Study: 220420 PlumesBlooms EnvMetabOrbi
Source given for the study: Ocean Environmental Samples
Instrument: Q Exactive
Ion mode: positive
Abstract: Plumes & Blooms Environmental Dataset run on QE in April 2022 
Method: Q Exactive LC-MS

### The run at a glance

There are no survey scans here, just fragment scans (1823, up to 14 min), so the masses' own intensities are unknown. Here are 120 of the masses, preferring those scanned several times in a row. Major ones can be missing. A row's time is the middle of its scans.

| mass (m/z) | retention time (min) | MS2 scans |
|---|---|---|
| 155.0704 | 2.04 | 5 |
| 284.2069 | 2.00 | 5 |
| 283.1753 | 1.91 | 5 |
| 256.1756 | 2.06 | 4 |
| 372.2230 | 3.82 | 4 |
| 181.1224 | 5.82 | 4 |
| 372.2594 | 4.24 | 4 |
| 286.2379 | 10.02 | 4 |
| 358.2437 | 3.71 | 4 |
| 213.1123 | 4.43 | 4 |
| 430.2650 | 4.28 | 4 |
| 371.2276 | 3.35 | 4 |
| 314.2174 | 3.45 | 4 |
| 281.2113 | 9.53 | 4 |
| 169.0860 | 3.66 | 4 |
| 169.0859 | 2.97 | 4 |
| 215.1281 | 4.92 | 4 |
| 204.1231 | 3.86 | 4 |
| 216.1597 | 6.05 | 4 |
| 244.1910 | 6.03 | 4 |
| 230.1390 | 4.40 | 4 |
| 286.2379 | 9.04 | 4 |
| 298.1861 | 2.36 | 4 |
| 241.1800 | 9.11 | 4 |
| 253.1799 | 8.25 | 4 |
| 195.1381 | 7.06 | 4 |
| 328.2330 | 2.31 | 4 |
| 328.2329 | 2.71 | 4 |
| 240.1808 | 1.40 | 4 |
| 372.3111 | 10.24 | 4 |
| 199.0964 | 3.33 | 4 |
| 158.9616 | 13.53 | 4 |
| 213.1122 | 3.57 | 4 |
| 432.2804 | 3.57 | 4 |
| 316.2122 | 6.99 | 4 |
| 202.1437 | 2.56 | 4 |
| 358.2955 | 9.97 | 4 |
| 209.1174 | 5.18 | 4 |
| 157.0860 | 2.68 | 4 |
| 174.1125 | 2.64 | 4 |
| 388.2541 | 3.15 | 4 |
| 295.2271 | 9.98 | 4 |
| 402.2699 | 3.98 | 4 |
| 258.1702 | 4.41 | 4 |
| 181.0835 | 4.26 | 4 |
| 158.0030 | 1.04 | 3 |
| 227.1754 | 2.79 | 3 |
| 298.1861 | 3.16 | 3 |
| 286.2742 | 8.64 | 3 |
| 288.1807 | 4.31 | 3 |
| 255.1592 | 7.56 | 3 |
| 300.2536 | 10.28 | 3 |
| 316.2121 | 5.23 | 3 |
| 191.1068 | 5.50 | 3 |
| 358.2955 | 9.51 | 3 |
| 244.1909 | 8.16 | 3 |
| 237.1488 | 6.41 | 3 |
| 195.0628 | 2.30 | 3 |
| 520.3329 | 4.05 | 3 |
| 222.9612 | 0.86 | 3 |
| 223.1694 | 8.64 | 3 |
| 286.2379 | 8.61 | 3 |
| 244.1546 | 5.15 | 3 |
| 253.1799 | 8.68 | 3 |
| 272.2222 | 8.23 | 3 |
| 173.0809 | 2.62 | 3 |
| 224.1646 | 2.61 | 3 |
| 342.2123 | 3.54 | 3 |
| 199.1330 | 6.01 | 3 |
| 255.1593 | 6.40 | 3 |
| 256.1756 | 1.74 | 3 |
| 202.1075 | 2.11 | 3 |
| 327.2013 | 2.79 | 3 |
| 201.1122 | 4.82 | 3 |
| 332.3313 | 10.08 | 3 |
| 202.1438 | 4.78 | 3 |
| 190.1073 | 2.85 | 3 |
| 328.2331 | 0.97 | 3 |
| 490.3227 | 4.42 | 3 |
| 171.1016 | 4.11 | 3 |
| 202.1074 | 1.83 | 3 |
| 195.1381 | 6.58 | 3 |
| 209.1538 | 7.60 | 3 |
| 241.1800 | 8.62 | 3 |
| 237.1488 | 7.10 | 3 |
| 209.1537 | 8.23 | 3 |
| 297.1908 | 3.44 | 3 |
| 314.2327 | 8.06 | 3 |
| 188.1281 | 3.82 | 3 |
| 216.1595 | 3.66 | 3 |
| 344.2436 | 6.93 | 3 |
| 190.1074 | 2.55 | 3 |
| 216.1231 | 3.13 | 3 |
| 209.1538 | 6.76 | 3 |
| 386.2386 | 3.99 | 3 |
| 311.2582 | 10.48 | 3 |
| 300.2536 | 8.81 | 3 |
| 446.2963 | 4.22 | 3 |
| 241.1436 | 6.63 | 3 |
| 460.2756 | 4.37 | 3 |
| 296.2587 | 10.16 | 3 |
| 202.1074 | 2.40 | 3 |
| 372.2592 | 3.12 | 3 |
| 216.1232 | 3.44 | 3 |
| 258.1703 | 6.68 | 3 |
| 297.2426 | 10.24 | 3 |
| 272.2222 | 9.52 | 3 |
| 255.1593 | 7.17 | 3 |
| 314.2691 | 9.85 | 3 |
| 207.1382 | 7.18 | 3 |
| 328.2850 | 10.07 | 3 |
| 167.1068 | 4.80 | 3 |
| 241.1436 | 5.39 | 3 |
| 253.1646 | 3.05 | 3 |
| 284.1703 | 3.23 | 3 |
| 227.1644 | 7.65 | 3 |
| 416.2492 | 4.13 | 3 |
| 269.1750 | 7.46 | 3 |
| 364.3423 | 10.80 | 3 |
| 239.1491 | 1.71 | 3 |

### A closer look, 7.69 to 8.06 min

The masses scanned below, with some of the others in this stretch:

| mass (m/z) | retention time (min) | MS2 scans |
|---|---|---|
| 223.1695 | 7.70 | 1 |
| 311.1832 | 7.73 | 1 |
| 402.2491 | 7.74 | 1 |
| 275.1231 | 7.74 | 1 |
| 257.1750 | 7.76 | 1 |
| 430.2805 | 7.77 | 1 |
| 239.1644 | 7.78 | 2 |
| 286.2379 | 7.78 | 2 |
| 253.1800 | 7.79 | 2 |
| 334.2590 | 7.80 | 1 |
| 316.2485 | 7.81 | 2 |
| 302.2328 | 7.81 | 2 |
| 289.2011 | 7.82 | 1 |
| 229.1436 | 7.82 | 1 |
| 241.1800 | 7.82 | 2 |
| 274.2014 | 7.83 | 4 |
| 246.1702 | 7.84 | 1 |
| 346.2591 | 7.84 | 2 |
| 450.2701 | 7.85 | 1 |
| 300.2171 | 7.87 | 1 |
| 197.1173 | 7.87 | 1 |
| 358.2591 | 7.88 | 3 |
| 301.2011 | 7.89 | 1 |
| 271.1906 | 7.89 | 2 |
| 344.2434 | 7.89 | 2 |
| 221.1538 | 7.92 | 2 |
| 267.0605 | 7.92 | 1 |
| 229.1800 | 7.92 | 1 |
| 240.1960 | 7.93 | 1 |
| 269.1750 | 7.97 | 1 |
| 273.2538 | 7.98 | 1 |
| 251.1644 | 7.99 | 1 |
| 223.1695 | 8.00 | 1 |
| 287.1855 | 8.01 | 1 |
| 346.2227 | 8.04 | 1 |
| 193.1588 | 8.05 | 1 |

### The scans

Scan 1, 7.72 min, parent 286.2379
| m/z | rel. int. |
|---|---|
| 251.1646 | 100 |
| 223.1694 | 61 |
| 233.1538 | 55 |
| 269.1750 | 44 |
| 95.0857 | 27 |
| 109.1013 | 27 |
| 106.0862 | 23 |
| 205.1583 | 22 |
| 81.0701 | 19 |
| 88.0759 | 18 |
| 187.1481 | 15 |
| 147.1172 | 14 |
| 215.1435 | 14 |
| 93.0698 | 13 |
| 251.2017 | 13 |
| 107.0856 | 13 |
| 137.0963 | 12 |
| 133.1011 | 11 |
Tentative composition C16H32NO3+.
Peak formulas, by exact mass:
251.2017: C16H27O2+ loss of H2O + NH3
223.1694: C14H23O2+
205.1583: C14H21O+
187.1481: C14H19+
147.1172: C11H15+
137.0963: C9H13O+
109.1013: C8H13+ loss of C8H19NO3
107.0856: C8H11+
95.0857: C7H11+ loss of C9H21NO3
93.0698: C7H9+
81.0701: C6H9+

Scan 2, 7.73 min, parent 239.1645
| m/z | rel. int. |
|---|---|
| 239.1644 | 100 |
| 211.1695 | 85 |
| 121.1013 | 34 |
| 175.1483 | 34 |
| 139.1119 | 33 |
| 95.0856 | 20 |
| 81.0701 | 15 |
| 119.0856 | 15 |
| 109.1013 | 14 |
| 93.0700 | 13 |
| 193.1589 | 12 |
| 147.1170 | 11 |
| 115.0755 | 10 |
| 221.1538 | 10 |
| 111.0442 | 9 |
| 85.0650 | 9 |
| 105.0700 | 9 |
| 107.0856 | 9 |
Composition C14H23O3+; not identified further.
Peak formulas, by exact mass:
239.1644: C14H23O3+ precursor
221.1538: C14H21O2+ loss of H2O
211.1695: C13H23O2+ loss of CO
193.1589: C13H21O+ loss of CH2O2
175.1483: C13H19+ loss of CH2O2 + H2O
147.1170: C11H15+ loss of C3H8O3
139.1119: C9H15O+ loss of C5H8O2
119.0856: C9H11+ loss of C5H12O3
115.0755: C6H11O2+ loss of C8H12O
111.0442: C6H7O2+ loss of C8H16O
109.1013: C8H13+ loss of C6H10O3
107.0856: C8H11+ loss of C6H12O3
105.0700: C8H9+ loss of C6H14O3
95.0856: C7H11+ loss of C7H12O3
93.0700: C7H9+ loss of C7H14O3
85.0650: C5H9O+ loss of C9H14O2
81.0701: C6H9+ loss of C8H14O3

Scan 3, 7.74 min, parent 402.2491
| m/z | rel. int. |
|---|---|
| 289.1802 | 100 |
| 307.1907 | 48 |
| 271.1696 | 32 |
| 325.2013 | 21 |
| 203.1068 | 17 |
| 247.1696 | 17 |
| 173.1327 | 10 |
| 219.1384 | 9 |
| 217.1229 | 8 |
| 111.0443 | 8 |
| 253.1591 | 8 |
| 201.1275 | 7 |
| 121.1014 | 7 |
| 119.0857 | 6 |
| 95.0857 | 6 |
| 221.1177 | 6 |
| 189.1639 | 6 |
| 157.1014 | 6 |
Likely formula C20H32O7 ([M+NH4]+, ion C20H36NO7+).
Peak formulas, by exact mass:
325.2013: C18H29O5+ loss of C2H7NO2
307.1907: C18H27O4+
289.1802: C18H25O3+
271.1696: C18H23O2+
253.1591: C18H21O+
221.1177: C13H17O3+
219.1384: C14H19O2+
217.1229: C14H17O2+
203.1068: C13H15O2+
201.1275: C14H17O+
189.1639: C14H21+
173.1327: C13H17+
157.1014: C12H13+
119.0857: C9H11+
111.0443: C6H7O2+
95.0857: C7H11+

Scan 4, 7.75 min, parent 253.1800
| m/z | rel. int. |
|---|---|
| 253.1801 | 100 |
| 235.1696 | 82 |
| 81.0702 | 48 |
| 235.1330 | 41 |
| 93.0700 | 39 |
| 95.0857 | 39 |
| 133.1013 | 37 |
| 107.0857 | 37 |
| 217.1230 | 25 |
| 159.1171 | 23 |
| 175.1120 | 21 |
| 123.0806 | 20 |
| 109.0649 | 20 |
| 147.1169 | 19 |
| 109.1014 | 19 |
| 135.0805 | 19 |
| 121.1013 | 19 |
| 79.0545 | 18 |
Likely formula C15H24O3 ([M+H]+, ion C15H25O3+).
Peak formulas, by exact mass:
253.1801: C15H25O3+ precursor
235.1696: C15H23O2+ loss of H2O
175.1120: C12H15O+
159.1171: C12H15+
147.1169: C11H15+ loss of C4H10O3
135.0805: C9H11O+ loss of C6H14O2
123.0806: C8H11O+ loss of C7H14O2
109.1014: C8H13+ loss of C7H12O3
109.0649: C7H9O+ loss of C8H16O2
107.0857: C8H11+ loss of C7H14O3
95.0857: C7H11+ loss of C8H14O3
93.0700: C7H9+ loss of C8H16O3
81.0702: C6H9+ loss of C9H16O3
79.0545: C6H7+ loss of C9H18O3

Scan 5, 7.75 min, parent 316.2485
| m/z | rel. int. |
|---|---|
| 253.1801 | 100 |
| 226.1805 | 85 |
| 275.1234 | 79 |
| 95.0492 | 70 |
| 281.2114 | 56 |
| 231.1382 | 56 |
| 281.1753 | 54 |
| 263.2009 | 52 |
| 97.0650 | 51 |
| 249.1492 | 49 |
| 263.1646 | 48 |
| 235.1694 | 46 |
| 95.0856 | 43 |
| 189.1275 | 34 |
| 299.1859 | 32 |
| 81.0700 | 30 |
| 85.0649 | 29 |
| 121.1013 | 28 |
Composition C17H34NO4+; not identified further.
Peak formulas, by exact mass:
281.2114: C17H29O3+ loss of H2O + NH3
263.2009: C17H27O2+ loss of 2 H2O + NH3
253.1801: C15H25O3+
235.1694: C15H23O2+
226.1805: C13H24NO2+ loss of C4H10O2
97.0650: C6H9O+
95.0856: C7H11+
95.0492: C6H7O+
85.0649: C5H9O+
81.0700: C6H9+

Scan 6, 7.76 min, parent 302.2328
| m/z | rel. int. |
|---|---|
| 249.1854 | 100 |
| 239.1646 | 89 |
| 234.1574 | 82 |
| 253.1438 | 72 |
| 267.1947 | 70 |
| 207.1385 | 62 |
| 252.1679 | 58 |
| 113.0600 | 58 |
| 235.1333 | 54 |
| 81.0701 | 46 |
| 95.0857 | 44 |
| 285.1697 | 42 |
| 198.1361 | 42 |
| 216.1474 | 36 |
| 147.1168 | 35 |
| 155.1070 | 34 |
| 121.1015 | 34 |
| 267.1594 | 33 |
Likely formula C16H28O4 ([M+NH4]+, ion C16H32NO4+).
Peak formulas, by exact mass:
249.1854: C16H25O2+ loss of 2 H2O + NH3
239.1646: C14H23O3+
207.1385: C13H19O2+
155.1070: C9H15O2+ loss of C7H17NO2
147.1168: C11H15+
113.0600: C6H9O2+ loss of C10H23NO2
95.0857: C7H11+
81.0701: C6H9+

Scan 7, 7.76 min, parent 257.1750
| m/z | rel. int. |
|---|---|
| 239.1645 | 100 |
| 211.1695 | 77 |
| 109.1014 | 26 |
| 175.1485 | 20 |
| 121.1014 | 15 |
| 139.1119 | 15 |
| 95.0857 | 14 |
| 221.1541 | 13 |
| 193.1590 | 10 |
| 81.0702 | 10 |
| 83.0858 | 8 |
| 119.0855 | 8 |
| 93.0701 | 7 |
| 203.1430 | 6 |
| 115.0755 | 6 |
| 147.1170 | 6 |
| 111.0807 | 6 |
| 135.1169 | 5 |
Composition C14H25O4+; not identified further.
Peak formulas, by exact mass:
239.1645: C14H23O3+ loss of H2O
221.1541: C14H21O2+ loss of 2 H2O
211.1695: C13H23O2+ loss of CH2O2
203.1430: C14H19O+ loss of 3 H2O
193.1590: C13H21O+ loss of CH2O2 + H2O
175.1485: C13H19+
147.1170: C11H15+
139.1119: C9H15O+ loss of C5H10O3
135.1169: C10H15+ loss of C4H10O4
119.0855: C9H11+
115.0755: C6H11O2+ loss of C8H14O2
111.0807: C7H11O+ loss of C7H14O3
109.1014: C8H13+ loss of C6H12O4
95.0857: C7H11+ loss of C7H14O4
93.0701: C7H9+ loss of C7H16O4
83.0858: C6H11+ loss of C8H14O4
81.0702: C6H9+ loss of C8H16O4

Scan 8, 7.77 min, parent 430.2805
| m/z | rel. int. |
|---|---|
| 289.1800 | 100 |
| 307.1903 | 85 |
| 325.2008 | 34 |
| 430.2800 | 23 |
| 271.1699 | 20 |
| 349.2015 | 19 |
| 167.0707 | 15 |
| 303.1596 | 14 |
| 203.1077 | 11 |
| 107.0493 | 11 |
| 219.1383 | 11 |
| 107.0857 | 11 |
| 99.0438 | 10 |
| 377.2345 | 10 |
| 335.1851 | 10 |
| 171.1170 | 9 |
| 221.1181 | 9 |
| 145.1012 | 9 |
Low-mass fragments fit 171.1170 C13H15+, 167.0707 C9H11O3+, 145.1012 C11H13+, 107.0857 C8H11+, 107.0493 C7H7O+, 99.0438 C5H7O2+. Ranked ion formulas (unconfirmed): C22H40NO7+ 0.28. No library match.

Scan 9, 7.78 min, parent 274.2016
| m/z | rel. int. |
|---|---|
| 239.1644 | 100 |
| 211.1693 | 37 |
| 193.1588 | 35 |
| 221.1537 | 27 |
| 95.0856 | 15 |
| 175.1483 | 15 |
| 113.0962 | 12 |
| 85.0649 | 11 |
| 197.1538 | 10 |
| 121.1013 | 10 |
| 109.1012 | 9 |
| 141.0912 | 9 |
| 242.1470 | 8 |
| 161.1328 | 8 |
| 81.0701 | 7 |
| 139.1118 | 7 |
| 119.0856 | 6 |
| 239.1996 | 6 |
Likely formula C14H24O4 ([M+NH4]+, ion C14H28NO4+).
Peak formulas, by exact mass:
239.1644: C14H23O3+ loss of H2O + NH3
221.1537: C14H21O2+ loss of 2 H2O + NH3
211.1693: C13H23O2+ loss of CH5NO2
197.1538: C12H21O2+ loss of C2H7NO2
193.1588: C13H21O+
175.1483: C13H19+
161.1328: C12H17+
141.0912: C8H13O2+ loss of C6H15NO2
139.1118: C9H15O+ loss of C5H13NO3
119.0856: C9H11+
113.0962: C7H13O+ loss of C7H15NO3
109.1012: C8H13+ loss of C6H15NO4
95.0856: C7H11+ loss of C7H17NO4
85.0649: C5H9O+ loss of C9H19NO3
81.0701: C6H9+ loss of C8H19NO4

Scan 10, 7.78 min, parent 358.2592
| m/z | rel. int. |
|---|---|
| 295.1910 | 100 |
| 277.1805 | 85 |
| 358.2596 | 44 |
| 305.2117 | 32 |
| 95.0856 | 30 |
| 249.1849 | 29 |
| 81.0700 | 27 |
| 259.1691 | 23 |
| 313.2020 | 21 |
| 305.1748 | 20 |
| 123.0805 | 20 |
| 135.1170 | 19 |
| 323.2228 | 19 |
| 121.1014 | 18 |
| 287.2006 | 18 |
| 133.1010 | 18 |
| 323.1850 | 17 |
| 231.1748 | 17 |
Tentative composition C19H36NO5+.
Peak formulas, by exact mass:
358.2596: C19H36NO5+ precursor
323.2228: C19H31O4+ loss of H2O + NH3
313.2020: C17H29O5+ loss of C2H7N
305.2117: C19H29O3+ loss of 2 H2O + NH3
295.1910: C17H27O4+
287.2006: C19H27O2+
277.1805: C17H25O3+
259.1691: C17H23O2+
249.1849: C16H25O2+
231.1748: C16H23O+
135.1170: C10H15+
123.0805: C8H11O+
95.0856: C7H11+
81.0700: C6H9+

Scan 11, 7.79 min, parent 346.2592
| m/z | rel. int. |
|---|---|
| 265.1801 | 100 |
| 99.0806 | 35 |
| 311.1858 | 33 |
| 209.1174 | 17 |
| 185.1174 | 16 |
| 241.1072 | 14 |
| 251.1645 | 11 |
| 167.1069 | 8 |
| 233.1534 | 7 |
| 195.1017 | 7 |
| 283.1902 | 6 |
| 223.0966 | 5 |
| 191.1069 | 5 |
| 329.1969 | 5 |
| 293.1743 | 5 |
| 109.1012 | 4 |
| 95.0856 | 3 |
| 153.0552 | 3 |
Likely formula C18H32O5 ([M+NH4]+, ion C18H36NO5+).
Peak formulas, by exact mass:
283.1902: C16H27O4+
265.1801: C16H25O3+
251.1645: C15H23O3+
233.1534: C15H21O2+
185.1174: C10H17O3+ loss of C8H19NO2
167.1069: C10H15O2+
109.1012: C8H13+
99.0806: C6H11O+

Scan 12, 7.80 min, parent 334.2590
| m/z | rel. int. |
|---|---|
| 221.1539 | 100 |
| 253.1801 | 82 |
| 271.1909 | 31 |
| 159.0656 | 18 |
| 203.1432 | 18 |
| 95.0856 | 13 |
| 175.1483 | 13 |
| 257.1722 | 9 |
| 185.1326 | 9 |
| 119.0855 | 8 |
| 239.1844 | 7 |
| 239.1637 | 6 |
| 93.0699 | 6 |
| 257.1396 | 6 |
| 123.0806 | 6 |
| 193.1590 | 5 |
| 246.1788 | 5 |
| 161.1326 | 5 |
Likely formula C17H32O5 ([M+NH4]+, ion C17H36NO5+).
Peak formulas, by exact mass:
271.1909: C15H27O4+
253.1801: C15H25O3+
239.1637: C14H23O3+
221.1539: C14H21O2+
203.1432: C14H19O+
175.1483: C13H19+
161.1326: C12H17+
159.0656: C7H11O4+
123.0806: C8H11O+
119.0855: C9H11+
95.0856: C7H11+
93.0699: C7H9+

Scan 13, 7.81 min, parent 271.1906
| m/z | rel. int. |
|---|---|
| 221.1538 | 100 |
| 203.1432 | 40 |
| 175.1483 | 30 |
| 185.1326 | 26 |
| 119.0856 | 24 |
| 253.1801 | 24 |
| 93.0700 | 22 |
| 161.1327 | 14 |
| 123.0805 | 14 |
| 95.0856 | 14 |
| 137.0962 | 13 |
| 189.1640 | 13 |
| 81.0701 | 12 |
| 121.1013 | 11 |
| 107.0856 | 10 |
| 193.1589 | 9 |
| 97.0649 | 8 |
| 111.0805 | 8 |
Composition C15H27O4+; not identified further.
Peak formulas, by exact mass:
253.1801: C15H25O3+ loss of H2O
221.1538: C14H21O2+
203.1432: C14H19O+
193.1589: C13H21O+ loss of C2H6O3
189.1640: C14H21+
185.1326: C14H17+
175.1483: C13H19+
161.1327: C12H17+
137.0962: C9H13O+ loss of C6H14O3
123.0805: C8H11O+ loss of C7H16O3
119.0856: C9H11+
111.0805: C7H11O+ loss of C8H16O3
107.0856: C8H11+ loss of C7H16O4
97.0649: C6H9O+ loss of C9H18O3
95.0856: C7H11+ loss of C8H16O4
93.0700: C7H9+ loss of C8H18O4
81.0701: C6H9+ loss of C9H18O4

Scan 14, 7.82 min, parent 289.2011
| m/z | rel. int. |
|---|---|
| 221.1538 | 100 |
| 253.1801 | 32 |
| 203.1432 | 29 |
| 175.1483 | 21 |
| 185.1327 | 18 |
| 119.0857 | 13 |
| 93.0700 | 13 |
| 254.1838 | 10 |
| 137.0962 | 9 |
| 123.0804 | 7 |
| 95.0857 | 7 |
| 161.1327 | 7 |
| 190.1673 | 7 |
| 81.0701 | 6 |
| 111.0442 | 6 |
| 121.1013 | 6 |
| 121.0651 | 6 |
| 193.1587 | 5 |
Likely formula C15H28O5 ([M+H]+, ion C15H29O5+).
Peak formulas, by exact mass:
253.1801: C15H25O3+ loss of 2 H2O
221.1538: C14H21O2+
203.1432: C14H19O+
193.1587: C13H21O+
185.1327: C14H17+
175.1483: C13H19+
161.1327: C12H17+
137.0962: C9H13O+
123.0804: C8H11O+
121.0651: C8H9O+
119.0857: C9H11+
111.0442: C6H7O2+
95.0857: C7H11+ loss of C8H18O5
93.0700: C7H9+
81.0701: C6H9+

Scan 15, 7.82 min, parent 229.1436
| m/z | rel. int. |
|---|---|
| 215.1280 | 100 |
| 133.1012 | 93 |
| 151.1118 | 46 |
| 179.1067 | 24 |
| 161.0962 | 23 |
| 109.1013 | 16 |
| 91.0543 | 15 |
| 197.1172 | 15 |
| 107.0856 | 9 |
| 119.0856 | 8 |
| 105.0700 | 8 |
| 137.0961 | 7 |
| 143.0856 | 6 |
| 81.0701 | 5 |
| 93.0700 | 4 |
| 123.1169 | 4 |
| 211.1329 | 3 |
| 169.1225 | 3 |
Composition C12H21O4+; not identified further.
Peak formulas, by exact mass:
215.1280: C11H19O4+ loss of CH2
197.1172: C11H17O3+ loss of CH4O
179.1067: C11H15O2+
161.0962: C11H13O+
151.1118: C10H15O+ loss of C2H6O3
143.0856: C11H11+
137.0961: C9H13O+ loss of C3H8O3
119.0856: C9H11+
109.1013: C8H13+ loss of C4H8O4
107.0856: C8H11+ loss of C4H10O4
105.0700: C8H9+
93.0700: C7H9+ loss of C5H12O4
91.0543: C7H7+
81.0701: C6H9+ loss of C6H12O4

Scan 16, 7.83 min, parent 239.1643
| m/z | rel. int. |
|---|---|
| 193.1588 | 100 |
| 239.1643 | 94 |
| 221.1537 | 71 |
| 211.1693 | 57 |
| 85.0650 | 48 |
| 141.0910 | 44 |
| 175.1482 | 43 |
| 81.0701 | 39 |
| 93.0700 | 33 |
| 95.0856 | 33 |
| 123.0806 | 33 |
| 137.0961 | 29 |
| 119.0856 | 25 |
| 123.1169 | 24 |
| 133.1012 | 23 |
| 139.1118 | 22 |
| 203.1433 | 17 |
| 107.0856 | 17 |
Composition C14H23O3+; not identified further.
Peak formulas, by exact mass:
239.1643: C14H23O3+ precursor
221.1537: C14H21O2+ loss of H2O
211.1693: C13H23O2+ loss of CO
203.1433: C14H19O+ loss of 2 H2O
193.1588: C13H21O+ loss of CH2O2
175.1482: C13H19+ loss of CH2O2 + H2O
141.0910: C8H13O2+ loss of C6H10O
139.1118: C9H15O+ loss of C5H8O2
137.0961: C9H13O+ loss of C5H10O2
123.1169: C9H15+ loss of C5H8O3
123.0806: C8H11O+ loss of C6H12O2
119.0856: C9H11+ loss of C5H12O3
107.0856: C8H11+ loss of C6H12O3
95.0856: C7H11+ loss of C7H12O3
93.0700: C7H9+ loss of C7H14O3
85.0650: C5H9O+ loss of C9H14O2
81.0701: C6H9+ loss of C8H14O3

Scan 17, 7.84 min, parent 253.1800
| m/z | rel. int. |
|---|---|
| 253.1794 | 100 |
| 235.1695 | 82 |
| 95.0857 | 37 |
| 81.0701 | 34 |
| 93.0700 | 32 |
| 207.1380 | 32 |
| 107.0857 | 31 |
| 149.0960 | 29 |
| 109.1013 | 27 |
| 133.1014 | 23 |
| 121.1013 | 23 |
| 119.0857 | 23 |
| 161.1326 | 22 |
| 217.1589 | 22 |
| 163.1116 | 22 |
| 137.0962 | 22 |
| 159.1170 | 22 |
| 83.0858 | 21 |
Elutes with scan 14, and the two masses fit one molecule, C15H28O5, as [M+H]+ there and [M+H-2H2O]+ here. The ion is then C15H25O3+.
Peak formulas, by exact mass:
253.1794: C15H25O3+ precursor
235.1695: C15H23O2+ loss of H2O
207.1380: C13H19O2+ loss of C2H6O
163.1116: C11H15O+ loss of C4H10O2
161.1326: C12H17+ loss of C3H8O3
159.1170: C12H15+
149.0960: C10H13O+ loss of C5H12O2
137.0962: C9H13O+ loss of C6H12O2
119.0857: C9H11+ loss of C6H14O3
109.1013: C8H13+ loss of C7H12O3
107.0857: C8H11+ loss of C7H14O3
95.0857: C7H11+ loss of C8H14O3
93.0700: C7H9+ loss of C8H16O3
83.0858: C6H11+ loss of C9H14O3
81.0701: C6H9+ loss of C9H16O3

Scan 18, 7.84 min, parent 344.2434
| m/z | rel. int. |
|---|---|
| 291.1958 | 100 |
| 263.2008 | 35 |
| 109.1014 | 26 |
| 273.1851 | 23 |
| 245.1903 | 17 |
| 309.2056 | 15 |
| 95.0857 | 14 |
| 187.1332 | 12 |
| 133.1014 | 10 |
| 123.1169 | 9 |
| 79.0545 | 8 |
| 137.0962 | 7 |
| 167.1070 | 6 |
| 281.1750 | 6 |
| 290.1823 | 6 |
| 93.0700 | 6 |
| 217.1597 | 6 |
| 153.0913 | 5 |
Likely formula C18H30O5 ([M+NH4]+, ion C18H34NO5+).
Peak formulas, by exact mass:
309.2056: C18H29O4+ loss of H2O + NH3
291.1958: C18H27O3+ loss of 2 H2O + NH3
281.1750: C16H25O4+
273.1851: C18H25O2+
263.2008: C17H27O2+
245.1903: C17H25O+
217.1597: C15H21O+
187.1332: C10H19O3+ loss of C8H15NO2
167.1070: C10H15O2+ loss of C8H19NO3
153.0913: C9H13O2+ loss of C9H21NO3
137.0962: C9H13O+
123.1169: C9H15+
109.1014: C8H13+
95.0857: C7H11+
93.0700: C7H9+
79.0545: C6H7+

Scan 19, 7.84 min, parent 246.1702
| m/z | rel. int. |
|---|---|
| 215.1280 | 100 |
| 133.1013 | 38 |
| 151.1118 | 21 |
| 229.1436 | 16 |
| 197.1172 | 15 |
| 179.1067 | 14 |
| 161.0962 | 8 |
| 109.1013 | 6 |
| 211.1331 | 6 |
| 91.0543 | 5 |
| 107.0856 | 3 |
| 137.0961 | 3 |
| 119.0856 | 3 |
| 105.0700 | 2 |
Composition C12H24NO4+; not identified further.
Peak formulas, by exact mass:
229.1436: C12H21O4+ loss of NH3
215.1280: C11H19O4+ loss of CH5N
211.1331: C12H19O3+ loss of H2O + NH3
197.1172: C11H17O3+
179.1067: C11H15O2+
161.0962: C11H13O+
151.1118: C10H15O+
109.1013: C8H13+ loss of C4H11NO4
91.0543: C7H7+

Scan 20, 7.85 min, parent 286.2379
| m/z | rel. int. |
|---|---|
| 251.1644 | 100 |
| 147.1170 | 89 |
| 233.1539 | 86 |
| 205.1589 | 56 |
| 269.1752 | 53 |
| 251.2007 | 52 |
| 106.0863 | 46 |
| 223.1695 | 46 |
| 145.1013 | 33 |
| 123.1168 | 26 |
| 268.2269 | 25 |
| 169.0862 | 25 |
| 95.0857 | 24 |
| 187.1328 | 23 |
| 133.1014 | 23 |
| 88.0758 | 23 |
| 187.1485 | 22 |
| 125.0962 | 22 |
Tentative composition C16H32NO3+.
Peak formulas, by exact mass:
268.2269: C16H30NO2+ loss of H2O
251.2007: C16H27O2+ loss of H2O + NH3
223.1695: C14H23O2+
205.1589: C14H21O+
187.1485: C14H19+
187.1328: C10H19O3+ loss of C6H13N
147.1170: C11H15+
145.1013: C11H13+
125.0962: C8H13O+ loss of C8H19NO2
123.1168: C9H15+ loss of C7H17NO3
95.0857: C7H11+ loss of C9H21NO3

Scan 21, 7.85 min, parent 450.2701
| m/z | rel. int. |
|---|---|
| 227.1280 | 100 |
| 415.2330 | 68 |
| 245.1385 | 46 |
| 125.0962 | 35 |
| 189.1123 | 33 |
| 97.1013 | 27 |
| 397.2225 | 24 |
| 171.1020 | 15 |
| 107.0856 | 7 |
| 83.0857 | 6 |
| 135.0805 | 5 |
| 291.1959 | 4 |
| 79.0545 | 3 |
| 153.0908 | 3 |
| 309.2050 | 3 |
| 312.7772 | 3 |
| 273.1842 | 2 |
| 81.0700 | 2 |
Tentative composition C21H40NO9+.
Peak formulas, by exact mass:
415.2330: C21H35O8+ loss of H2O + NH3
397.2225: C21H33O7+ loss of 2 H2O + NH3
245.1385: C12H21O5+
227.1280: C12H19O4+
189.1123: C9H17O4+
171.1020: C9H15O3+
135.0805: C9H11O+
125.0962: C8H13O+
107.0856: C8H11+
97.1013: C7H13+
83.0857: C6H11+

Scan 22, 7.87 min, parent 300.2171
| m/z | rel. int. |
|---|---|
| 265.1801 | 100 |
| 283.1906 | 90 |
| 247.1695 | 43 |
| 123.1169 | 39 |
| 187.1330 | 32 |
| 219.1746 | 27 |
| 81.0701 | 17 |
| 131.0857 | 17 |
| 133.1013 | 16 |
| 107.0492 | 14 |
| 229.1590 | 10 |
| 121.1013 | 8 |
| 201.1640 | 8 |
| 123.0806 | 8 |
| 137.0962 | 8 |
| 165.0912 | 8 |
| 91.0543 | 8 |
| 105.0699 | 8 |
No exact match. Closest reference: Isolactarorufin, CC1(C)CC2C(C1)C(C)(O)C13CC1(COC3=O)C2O ([M+NH4]+ 284.1856), shifted by +16.0313 (+CH4). Likely C16H26O4, observed as [M+NH4]+. The formula is firmer than the structure.
Peak formulas, by exact mass:
283.1906: C16H27O4+ loss of NH3
265.1801: C16H25O3+ loss of H2O + NH3
247.1695: C16H23O2+ loss of 2 H2O + NH3
229.1590: C16H21O+
219.1746: C15H23O+
201.1640: C15H21+
137.0962: C9H13O+ loss of C7H17NO3
131.0857: C10H11+
123.1169: C9H15+ loss of C7H15NO4
105.0699: C8H9+
91.0543: C7H7+
81.0701: C6H9+

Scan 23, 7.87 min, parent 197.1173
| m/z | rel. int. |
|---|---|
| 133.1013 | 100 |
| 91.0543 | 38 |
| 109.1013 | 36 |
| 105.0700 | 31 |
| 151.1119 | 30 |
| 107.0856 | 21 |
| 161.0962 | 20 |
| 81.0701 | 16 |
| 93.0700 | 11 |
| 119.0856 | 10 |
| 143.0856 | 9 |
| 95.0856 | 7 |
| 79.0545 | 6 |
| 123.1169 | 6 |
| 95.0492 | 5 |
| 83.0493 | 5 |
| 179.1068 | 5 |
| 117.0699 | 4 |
Composition C11H17O3+; not identified further.
Peak formulas, by exact mass:
179.1068: C11H15O2+ loss of H2O
161.0962: C11H13O+ loss of 2 H2O
151.1119: C10H15O+ loss of CH2O2
143.0856: C11H11+ loss of 3 H2O
123.1169: C9H15+ loss of C2H2O3
119.0856: C9H11+ loss of C2H6O3
117.0699: C9H9+
109.1013: C8H13+ loss of C3H4O3
107.0856: C8H11+ loss of C3H6O3
105.0700: C8H9+ loss of C3H8O3
95.0856: C7H11+ loss of C4H6O3
95.0492: C6H7O+ loss of C5H10O2
93.0700: C7H9+ loss of C4H8O3
91.0543: C7H7+ loss of C4H10O3
83.0493: C5H7O+ loss of C6H10O2
81.0701: C6H9+ loss of C5H8O3
79.0545: C6H7+ loss of C5H10O3

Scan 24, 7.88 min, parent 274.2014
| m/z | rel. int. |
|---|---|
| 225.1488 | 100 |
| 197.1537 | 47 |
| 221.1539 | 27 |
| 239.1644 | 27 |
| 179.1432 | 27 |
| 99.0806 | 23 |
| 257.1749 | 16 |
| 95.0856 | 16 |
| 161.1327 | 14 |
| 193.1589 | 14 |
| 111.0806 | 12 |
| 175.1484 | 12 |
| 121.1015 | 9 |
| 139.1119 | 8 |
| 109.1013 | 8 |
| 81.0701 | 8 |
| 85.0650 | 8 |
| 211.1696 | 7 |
Composition C14H28NO4+; not identified further.
Peak formulas, by exact mass:
257.1749: C14H25O4+ loss of NH3
239.1644: C14H23O3+ loss of H2O + NH3
225.1488: C13H21O3+
221.1539: C14H21O2+ loss of 2 H2O + NH3
211.1696: C13H23O2+ loss of CH5NO2
197.1537: C12H21O2+ loss of C2H7NO2
193.1589: C13H21O+
179.1432: C12H19O+
175.1484: C13H19+
161.1327: C12H17+
139.1119: C9H15O+ loss of C5H13NO3
111.0806: C7H11O+ loss of C7H17NO3
109.1013: C8H13+ loss of C6H15NO4
99.0806: C6H11O+ loss of C8H17NO3
95.0856: C7H11+ loss of C7H17NO4
85.0650: C5H9O+ loss of C9H19NO3
81.0701: C6H9+ loss of C8H19NO4

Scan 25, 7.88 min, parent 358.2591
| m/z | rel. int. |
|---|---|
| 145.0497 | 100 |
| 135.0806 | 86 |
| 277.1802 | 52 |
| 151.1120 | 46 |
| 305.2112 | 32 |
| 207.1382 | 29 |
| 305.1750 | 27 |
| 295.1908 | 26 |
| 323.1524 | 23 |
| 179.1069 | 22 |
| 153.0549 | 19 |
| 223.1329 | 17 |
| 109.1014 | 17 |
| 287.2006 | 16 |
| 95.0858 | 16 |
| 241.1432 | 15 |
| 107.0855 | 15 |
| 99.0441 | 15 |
Likely formula C19H32O5 ([M+NH4]+, ion C19H36NO5+).
Peak formulas, by exact mass:
305.2112: C19H29O3+ loss of 2 H2O + NH3
295.1908: C17H27O4+
287.2006: C19H27O2+
277.1802: C17H25O3+
241.1432: C13H21O4+ loss of C6H15NO
179.1069: C11H15O2+
153.0549: C8H9O3+
151.1120: C10H15O+
145.0497: C6H9O4+
135.0806: C9H11O+
109.1014: C8H13+
107.0855: C8H11+
99.0441: C5H7O2+
95.0858: C7H11+

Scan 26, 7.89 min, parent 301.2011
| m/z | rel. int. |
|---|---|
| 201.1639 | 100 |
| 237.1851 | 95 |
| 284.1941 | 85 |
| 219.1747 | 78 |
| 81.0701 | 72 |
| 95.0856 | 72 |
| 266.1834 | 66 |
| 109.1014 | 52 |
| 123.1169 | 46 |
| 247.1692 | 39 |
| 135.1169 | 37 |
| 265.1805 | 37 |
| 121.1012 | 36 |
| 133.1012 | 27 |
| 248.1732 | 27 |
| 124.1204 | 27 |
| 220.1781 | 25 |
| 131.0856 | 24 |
Likely formula C16H28O5 ([M+H]+, ion C16H29O5+).
Peak formulas, by exact mass:
265.1805: C16H25O3+ loss of 2 H2O
247.1692: C16H23O2+ loss of 3 H2O
237.1851: C15H25O2+ loss of CH2O2 + H2O
219.1747: C15H23O+
201.1639: C15H21+
135.1169: C10H15+ loss of C6H14O5
131.0856: C10H11+
123.1169: C9H15+ loss of C7H14O5
109.1014: C8H13+ loss of C8H16O5
95.0856: C7H11+
81.0701: C6H9+

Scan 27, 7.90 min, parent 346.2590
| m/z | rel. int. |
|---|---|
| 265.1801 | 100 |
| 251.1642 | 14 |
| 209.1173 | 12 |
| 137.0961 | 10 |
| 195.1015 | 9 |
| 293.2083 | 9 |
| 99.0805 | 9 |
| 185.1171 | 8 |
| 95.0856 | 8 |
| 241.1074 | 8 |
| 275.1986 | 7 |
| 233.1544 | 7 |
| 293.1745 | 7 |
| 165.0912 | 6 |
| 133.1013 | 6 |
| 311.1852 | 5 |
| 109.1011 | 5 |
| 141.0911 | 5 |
Likely formula C18H32O5 ([M+NH4]+, ion C18H36NO5+).
Peak formulas, by exact mass:
265.1801: C16H25O3+
251.1642: C15H23O3+
233.1544: C15H21O2+
185.1171: C10H17O3+ loss of C8H19NO2
165.0912: C10H13O2+
141.0911: C8H13O2+
137.0961: C9H13O+
109.1011: C8H13+
99.0805: C6H11O+
95.0856: C7H11+

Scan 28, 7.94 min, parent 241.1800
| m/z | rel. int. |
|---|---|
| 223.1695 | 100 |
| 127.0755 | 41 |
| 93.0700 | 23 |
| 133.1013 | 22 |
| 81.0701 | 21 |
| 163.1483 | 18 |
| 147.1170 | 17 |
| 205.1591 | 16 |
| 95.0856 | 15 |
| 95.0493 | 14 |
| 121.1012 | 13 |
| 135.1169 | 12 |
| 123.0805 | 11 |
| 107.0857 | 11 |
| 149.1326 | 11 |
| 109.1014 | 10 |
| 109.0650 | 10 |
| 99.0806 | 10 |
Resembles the [M+H]+ spectrum of FA 18:2;O (m/z 297.2424); the precursor differs by -C4H8. That gives C14H24O3 ([M+H]+). The scaffold is a hypothesis.
Peak formulas, by exact mass:
223.1695: C14H23O2+ loss of H2O
205.1591: C14H21O+ loss of 2 H2O
163.1483: C12H19+ loss of C2H6O3
149.1326: C11H17+ loss of C3H8O3
147.1170: C11H15+
135.1169: C10H15+ loss of C4H10O3
123.0805: C8H11O+ loss of C6H14O2
109.1014: C8H13+ loss of C6H12O3
109.0650: C7H9O+ loss of C7H16O2
107.0857: C8H11+ loss of C6H14O3
99.0806: C6H11O+ loss of C8H14O2
95.0856: C7H11+ loss of C7H14O3
95.0493: C6H7O+ loss of C8H18O2
93.0700: C7H9+ loss of C7H16O3
81.0701: C6H9+ loss of C8H16O3

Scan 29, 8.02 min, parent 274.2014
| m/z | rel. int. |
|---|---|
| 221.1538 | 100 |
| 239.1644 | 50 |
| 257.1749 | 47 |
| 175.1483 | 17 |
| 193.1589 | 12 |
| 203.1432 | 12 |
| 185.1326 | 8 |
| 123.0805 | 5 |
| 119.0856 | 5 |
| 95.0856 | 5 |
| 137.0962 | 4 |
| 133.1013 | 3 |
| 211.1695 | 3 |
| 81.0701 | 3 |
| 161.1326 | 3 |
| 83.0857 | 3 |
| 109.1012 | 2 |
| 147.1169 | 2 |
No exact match. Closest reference: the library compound, NC(CCCCCC(=O)O)CCCCC(=O)O ([M+H]+ 246.1700), shifted by +28.0313 (+C2H4). Likely C14H27NO4, observed as [M+H]+. Likely change: C2H4 more (chain two carbons longer, or two methyls). The scaffold is a hypothesis.
Peak formulas, by exact mass:
257.1749: C14H25O4+ loss of NH3
239.1644: C14H23O3+ loss of H2O + NH3
221.1538: C14H21O2+ loss of 2 H2O + NH3
203.1432: C14H19O+
193.1589: C13H21O+
185.1326: C14H17+
175.1483: C13H19+
161.1326: C12H17+
147.1169: C11H15+
137.0962: C9H13O+
123.0805: C8H11O+
119.0856: C9H11+
109.1012: C8H13+ loss of C6H15NO4
95.0856: C7H11+ loss of C7H17NO4
83.0857: C6H11+ loss of C8H17NO4
81.0701: C6H9+ loss of C8H19NO4

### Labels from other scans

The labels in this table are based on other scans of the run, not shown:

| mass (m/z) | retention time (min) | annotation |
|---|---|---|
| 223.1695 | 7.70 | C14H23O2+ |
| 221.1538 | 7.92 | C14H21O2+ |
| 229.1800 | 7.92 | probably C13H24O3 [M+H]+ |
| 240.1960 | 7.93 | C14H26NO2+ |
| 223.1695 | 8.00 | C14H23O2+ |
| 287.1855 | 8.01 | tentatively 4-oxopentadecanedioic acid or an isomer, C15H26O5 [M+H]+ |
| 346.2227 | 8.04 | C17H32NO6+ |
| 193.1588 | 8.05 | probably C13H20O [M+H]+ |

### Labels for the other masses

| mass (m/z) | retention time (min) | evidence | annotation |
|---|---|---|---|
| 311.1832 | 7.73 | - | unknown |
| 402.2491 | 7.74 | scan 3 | probably C20H32O7 [M+NH4]+ |
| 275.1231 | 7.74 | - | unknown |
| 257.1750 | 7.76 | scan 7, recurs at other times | C14H25O4+ (perhaps background, or a peak's tail) |
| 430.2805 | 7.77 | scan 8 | unknown |
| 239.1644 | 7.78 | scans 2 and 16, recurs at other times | C14H23O3+ (perhaps background, or a peak's tail) |
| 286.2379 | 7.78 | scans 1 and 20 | tentatively C16H32NO3+ |
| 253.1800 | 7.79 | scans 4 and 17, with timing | probably [M+H-2H2O]+ of the molecule that gives 289.2011 (C15H28O5) |
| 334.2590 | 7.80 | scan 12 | probably C17H32O5 [M+NH4]+ |
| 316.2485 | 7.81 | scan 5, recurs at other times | C17H34NO4+ (perhaps background, or a peak's tail) |
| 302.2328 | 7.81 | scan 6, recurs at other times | probably C16H28O4 [M+NH4]+ (perhaps background, or a peak's tail) |
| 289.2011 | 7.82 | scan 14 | probably C15H28O5 [M+H]+ |
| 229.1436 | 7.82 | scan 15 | C12H21O4+ |
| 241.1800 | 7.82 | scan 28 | probably C14H24O3 [M+H]+ |
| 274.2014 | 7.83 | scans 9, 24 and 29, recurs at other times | probably C14H24O4 [M+NH4]+ (perhaps background, or a peak's tail) |
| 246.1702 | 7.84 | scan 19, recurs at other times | C12H24NO4+ (perhaps background, or a peak's tail) |
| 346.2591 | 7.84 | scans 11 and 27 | probably C18H32O5 [M+NH4]+ |
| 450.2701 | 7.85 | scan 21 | tentatively C21H40NO9+ |
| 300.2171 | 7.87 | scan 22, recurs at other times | probably C16H26O4 [M+NH4]+ (perhaps background, or a peak's tail) |
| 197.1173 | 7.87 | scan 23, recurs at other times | C11H17O3+ (perhaps background, or a peak's tail) |
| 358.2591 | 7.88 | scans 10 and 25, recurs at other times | probably C19H32O5 [M+NH4]+ (perhaps background, or a peak's tail) |
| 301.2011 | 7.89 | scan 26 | probably C16H28O5 [M+H]+ |
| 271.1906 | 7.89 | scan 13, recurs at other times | C15H27O4+ (perhaps background, or a peak's tail) |
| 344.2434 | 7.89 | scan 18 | probably C18H30O5 [M+NH4]+ |
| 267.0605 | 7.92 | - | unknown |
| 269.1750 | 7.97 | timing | probably [M+H-H2O]+ of the molecule that gives 287.1855 (tentatively 4-oxopentadecanedioic acid or an isomer) |
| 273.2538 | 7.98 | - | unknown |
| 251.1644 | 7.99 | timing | probably [M+H-2H2O]+ of the molecule that gives 287.1855 (tentatively 4-oxopentadecanedioic acid or an isomer) |

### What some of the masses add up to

- At 7.82 min, 2 masses probably come from one molecule, C15H28O5: 289.2011 [M+H]+ and 253.1800 [M+H-2H2O]+.
- At 8.01 min, 3 masses probably come from one molecule, tentatively 4-oxopentadecanedioic acid or an isomer (C15H26O5): 287.1855 [M+H]+, 269.1750 [M+H-H2O]+ and 251.1644 [M+H-2H2O]+.